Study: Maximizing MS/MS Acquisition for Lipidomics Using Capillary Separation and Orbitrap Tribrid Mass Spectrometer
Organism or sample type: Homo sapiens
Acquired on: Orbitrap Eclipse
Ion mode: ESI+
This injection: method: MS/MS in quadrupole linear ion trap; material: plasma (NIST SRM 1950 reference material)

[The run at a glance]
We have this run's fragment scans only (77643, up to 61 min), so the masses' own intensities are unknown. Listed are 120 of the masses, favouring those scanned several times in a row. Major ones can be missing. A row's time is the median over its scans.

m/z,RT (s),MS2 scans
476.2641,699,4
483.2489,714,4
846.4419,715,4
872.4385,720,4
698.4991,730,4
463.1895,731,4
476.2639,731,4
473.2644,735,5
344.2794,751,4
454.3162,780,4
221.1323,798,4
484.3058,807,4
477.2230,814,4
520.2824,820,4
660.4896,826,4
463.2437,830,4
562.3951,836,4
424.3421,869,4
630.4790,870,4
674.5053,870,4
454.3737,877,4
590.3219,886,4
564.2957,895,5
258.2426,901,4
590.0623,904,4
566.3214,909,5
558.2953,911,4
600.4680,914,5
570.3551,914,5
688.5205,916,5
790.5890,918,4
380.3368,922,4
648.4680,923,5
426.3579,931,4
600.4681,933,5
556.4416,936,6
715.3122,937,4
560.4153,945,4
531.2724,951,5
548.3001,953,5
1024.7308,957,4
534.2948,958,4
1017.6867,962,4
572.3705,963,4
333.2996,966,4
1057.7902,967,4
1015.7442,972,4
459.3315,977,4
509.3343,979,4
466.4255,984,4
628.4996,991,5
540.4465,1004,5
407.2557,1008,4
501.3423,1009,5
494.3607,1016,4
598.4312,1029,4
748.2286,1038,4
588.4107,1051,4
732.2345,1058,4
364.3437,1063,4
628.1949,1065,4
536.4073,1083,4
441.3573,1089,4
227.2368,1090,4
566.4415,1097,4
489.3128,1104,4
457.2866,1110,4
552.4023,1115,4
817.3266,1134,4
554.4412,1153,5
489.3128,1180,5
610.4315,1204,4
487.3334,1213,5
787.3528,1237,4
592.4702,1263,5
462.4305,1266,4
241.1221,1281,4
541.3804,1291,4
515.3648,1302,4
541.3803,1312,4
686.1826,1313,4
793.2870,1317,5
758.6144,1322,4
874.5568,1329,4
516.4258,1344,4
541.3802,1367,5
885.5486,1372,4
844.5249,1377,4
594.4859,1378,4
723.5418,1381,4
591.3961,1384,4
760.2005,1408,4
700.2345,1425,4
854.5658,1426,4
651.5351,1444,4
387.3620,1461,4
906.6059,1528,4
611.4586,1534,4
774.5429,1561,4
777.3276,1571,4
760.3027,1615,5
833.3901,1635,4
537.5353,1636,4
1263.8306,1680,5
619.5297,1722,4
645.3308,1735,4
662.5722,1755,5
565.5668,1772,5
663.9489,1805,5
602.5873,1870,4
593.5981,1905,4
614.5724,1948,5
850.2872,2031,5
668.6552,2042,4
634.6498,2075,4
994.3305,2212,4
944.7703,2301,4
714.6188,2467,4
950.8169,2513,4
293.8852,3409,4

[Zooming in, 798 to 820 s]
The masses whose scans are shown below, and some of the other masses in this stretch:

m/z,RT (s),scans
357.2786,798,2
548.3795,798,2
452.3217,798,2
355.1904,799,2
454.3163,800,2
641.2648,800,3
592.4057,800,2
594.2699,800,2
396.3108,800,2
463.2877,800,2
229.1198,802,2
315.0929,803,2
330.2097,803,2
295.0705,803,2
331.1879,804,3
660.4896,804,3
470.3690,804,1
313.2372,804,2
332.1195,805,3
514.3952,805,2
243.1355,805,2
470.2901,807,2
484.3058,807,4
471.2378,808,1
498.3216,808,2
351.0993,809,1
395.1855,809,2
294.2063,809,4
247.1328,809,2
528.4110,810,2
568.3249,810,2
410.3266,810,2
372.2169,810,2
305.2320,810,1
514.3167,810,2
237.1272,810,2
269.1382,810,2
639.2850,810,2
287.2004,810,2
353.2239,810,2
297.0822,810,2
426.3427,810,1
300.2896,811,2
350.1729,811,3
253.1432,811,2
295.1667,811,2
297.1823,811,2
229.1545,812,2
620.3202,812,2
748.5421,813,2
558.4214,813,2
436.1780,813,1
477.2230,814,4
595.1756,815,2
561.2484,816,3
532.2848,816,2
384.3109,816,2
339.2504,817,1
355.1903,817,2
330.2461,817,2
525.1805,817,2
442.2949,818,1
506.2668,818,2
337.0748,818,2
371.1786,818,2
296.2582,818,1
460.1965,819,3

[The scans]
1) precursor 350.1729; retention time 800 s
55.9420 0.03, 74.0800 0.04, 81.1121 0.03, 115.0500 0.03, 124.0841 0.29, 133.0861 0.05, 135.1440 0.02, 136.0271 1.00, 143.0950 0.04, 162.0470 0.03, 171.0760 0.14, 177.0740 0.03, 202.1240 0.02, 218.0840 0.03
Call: Unknown.

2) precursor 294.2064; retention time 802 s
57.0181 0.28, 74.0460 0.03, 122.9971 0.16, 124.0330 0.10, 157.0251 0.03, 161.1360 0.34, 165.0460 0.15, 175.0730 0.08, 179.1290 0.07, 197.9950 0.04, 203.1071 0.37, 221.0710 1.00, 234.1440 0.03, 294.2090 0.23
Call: Best ion formula, uncertain: C17H28NO3+. Much of the strong signal is not assigned to this ion.

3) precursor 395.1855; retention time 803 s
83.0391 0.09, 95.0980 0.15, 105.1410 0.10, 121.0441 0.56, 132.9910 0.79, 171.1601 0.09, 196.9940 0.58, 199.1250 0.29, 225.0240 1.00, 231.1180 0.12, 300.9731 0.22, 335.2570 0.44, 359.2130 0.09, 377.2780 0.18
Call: Not annotated.

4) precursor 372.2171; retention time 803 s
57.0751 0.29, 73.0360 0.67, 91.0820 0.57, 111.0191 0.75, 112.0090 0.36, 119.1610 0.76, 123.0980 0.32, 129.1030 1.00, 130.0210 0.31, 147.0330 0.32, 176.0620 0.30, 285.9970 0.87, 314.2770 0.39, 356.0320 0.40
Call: Unknown.

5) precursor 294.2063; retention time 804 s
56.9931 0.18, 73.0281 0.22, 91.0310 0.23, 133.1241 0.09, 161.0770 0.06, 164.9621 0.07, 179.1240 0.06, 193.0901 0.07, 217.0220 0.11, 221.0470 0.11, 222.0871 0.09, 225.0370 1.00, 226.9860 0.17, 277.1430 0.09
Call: Best ion formula, uncertain: C17H28NO3+. Much of the strong signal is not assigned to this ion.

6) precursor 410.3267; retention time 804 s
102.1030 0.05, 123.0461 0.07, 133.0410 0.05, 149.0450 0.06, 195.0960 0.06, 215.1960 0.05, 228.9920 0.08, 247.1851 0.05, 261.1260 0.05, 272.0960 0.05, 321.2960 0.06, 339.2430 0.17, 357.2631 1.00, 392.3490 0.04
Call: Best ion formula, uncertain: C24H44NO4+. A better scan would help confirm this.

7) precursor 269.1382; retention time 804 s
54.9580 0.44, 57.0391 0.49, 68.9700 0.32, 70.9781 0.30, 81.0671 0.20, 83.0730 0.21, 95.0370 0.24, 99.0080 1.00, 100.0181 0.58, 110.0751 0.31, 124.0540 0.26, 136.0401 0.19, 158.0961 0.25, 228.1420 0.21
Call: Best ion formula, uncertain: C14H21O5+. Much of the strong signal is not assigned to this ion.

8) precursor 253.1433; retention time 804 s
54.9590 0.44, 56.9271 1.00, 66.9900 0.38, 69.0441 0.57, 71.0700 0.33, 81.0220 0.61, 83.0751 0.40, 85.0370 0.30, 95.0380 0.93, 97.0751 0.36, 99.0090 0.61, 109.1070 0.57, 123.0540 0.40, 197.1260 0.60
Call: No confident match or formula.

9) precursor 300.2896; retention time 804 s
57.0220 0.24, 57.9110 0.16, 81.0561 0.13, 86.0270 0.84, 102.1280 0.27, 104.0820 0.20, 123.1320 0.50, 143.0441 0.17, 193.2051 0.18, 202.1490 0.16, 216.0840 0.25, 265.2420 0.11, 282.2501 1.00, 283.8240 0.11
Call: Best ion formula, uncertain: C18H38NO2+.

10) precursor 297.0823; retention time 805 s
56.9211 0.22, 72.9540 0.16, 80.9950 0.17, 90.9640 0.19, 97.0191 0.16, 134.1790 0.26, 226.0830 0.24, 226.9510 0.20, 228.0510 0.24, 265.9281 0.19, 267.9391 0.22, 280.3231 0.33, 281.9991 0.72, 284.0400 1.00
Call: Unknown.

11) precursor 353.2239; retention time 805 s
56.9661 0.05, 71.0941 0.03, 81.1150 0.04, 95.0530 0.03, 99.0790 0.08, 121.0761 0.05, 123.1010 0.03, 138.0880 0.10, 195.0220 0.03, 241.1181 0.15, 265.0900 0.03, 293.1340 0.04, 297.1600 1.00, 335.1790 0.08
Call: Neutral losses: C4H8 to 297.1600.

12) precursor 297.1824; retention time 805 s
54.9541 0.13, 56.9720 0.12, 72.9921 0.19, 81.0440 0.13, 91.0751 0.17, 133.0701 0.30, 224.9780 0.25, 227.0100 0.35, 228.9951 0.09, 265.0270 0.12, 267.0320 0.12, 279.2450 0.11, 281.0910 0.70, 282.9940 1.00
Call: No confident match or formula.

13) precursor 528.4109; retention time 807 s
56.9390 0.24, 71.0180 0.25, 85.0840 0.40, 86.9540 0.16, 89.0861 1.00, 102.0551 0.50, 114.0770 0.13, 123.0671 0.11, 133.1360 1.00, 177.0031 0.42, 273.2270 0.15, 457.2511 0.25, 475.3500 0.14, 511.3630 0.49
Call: No confident match or formula.

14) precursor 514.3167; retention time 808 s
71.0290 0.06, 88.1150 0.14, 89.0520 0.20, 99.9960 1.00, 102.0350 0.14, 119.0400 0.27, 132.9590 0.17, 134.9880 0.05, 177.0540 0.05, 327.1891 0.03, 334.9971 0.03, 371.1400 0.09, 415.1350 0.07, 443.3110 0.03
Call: Best ion formula, uncertain: C30H44NO6+. A better scan would help confirm this. Much of the strong signal is not assigned to this ion.

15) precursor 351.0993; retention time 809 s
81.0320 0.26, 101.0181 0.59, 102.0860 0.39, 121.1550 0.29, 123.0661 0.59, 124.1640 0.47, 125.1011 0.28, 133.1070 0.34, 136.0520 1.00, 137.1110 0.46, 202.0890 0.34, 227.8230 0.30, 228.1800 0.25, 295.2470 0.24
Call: Best ion formula, uncertain: C19H20KO4+. Another ion of the same compound would help confirm this.

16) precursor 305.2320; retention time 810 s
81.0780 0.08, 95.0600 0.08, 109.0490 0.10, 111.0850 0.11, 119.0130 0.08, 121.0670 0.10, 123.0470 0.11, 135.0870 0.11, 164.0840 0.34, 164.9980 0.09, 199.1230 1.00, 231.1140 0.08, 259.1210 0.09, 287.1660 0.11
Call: Best ion formula, uncertain: C16H33O5+. Another ion of the same compound would help confirm this. Much of the strong signal is not assigned to this ion.

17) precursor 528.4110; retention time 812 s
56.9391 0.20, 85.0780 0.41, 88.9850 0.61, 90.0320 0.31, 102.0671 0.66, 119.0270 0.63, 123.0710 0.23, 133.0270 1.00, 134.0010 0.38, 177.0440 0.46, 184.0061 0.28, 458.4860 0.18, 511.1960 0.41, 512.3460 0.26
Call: Ion formula C26H58NO9+; adduct and structure open. A better scan would help confirm this. Much of the strong signal is not assigned to this ion.

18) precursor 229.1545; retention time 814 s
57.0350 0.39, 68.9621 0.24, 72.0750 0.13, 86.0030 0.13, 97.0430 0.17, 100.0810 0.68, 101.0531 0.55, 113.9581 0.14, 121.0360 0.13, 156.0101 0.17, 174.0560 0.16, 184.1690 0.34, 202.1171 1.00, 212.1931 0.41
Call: Best ion formula, uncertain: C11H21N2O3+. A better scan would help confirm this. Much of the strong signal is not assigned to this ion.

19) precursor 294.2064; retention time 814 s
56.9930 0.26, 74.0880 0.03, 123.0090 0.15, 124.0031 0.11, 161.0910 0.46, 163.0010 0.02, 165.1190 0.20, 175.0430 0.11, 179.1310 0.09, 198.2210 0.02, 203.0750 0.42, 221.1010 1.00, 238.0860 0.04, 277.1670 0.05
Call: Best ion formula, uncertain: C17H28NO3+. Much of the strong signal is not assigned to this ion.

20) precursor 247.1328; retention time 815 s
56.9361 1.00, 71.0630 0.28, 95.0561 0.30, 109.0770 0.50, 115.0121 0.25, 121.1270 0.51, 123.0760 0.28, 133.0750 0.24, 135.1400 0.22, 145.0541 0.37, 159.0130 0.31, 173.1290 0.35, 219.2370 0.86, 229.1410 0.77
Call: No annotation.

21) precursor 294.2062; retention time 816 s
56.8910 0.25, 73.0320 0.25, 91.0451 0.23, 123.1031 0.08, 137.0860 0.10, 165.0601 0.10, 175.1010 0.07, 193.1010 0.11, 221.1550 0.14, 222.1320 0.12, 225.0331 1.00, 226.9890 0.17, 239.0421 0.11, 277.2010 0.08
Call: Best ion formula, uncertain: C17H28NO3+. Much of the strong signal is not assigned to this ion.

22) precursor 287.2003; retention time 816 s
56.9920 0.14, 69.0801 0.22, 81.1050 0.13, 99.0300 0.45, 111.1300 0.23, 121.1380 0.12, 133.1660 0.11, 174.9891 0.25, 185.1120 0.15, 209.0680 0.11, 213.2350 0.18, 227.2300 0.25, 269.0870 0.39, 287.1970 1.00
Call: No annotation.

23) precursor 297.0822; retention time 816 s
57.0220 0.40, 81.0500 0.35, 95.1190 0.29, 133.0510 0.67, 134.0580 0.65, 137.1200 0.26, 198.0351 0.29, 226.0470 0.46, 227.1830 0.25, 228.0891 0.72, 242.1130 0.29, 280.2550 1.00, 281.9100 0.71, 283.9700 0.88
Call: Not annotated.

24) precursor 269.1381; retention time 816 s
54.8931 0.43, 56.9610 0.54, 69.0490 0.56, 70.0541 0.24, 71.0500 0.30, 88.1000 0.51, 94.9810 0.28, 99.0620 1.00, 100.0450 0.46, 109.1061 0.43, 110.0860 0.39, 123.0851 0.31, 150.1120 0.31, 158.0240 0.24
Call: Best ion formula, uncertain: C14H21O5+. Another ion of the same compound would help confirm this. Much of the strong signal is not assigned to this ion.

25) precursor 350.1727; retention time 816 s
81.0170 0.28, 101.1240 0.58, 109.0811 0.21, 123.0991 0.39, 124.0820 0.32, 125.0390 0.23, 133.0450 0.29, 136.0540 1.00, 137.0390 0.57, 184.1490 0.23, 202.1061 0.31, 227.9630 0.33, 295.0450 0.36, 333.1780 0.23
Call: Unknown.

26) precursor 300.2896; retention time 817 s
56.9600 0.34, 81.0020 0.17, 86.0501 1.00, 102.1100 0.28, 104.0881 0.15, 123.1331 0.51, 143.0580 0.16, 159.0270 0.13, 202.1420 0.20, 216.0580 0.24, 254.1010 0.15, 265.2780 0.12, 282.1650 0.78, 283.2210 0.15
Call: Best ion formula, uncertain: C18H38NO2+. Much of the strong signal is not assigned to this ion.

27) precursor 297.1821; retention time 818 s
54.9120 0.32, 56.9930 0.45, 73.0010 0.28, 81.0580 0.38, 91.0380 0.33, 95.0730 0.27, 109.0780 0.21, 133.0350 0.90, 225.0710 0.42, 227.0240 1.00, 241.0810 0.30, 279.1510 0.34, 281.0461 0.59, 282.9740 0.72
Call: No confident match or formula.

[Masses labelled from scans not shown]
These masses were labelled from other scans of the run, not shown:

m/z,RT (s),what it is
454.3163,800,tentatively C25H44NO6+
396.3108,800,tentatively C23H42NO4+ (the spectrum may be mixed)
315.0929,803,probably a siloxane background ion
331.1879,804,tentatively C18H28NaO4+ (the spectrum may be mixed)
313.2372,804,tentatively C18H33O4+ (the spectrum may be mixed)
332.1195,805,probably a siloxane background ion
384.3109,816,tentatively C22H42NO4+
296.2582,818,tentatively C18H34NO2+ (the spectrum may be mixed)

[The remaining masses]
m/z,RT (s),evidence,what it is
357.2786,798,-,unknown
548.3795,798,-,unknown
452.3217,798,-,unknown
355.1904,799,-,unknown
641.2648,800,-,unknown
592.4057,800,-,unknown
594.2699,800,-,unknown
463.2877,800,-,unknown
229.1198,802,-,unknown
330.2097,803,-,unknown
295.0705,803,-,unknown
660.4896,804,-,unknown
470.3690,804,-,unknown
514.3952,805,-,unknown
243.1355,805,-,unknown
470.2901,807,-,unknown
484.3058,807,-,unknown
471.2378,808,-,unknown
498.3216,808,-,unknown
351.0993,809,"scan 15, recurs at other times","tentatively C19H20KO4+ (perhaps background, or a peak's tail)"
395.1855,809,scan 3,unknown
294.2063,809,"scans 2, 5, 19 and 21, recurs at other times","tentatively C17H28NO3+ (the spectrum may be mixed) (perhaps background, or a peak's tail)"
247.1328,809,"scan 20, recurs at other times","unknown (perhaps background, or a peak's tail)"
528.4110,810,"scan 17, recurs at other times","probably C26H58NO9+ (the spectrum may be mixed) (perhaps background, or a peak's tail)"
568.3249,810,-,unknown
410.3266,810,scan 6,tentatively C24H44NO4+
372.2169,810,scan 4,unknown
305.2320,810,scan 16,tentatively C16H33O5+ (the spectrum may be mixed)
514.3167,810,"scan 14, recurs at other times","tentatively C30H44NO6+ (the spectrum may be mixed) (perhaps background, or a peak's tail)"
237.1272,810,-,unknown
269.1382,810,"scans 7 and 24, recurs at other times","tentatively C14H21O5+ (the spectrum may be mixed) (perhaps background, or a peak's tail)"
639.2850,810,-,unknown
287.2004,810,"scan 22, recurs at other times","unknown (perhaps background, or a peak's tail)"
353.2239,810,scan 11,unknown
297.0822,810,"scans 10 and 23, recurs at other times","unknown (perhaps background, or a peak's tail)"
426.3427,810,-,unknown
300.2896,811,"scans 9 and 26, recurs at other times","tentatively C18H38NO2+ (perhaps background, or a peak's tail)"
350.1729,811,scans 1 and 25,unknown
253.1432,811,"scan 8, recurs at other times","unknown (perhaps background, or a peak's tail)"
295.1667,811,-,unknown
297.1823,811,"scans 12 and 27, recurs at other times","unknown (perhaps background, or a peak's tail)"
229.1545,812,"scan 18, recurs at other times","tentatively C11H21N2O3+ (the spectrum may be mixed) (perhaps background, or a peak's tail)"
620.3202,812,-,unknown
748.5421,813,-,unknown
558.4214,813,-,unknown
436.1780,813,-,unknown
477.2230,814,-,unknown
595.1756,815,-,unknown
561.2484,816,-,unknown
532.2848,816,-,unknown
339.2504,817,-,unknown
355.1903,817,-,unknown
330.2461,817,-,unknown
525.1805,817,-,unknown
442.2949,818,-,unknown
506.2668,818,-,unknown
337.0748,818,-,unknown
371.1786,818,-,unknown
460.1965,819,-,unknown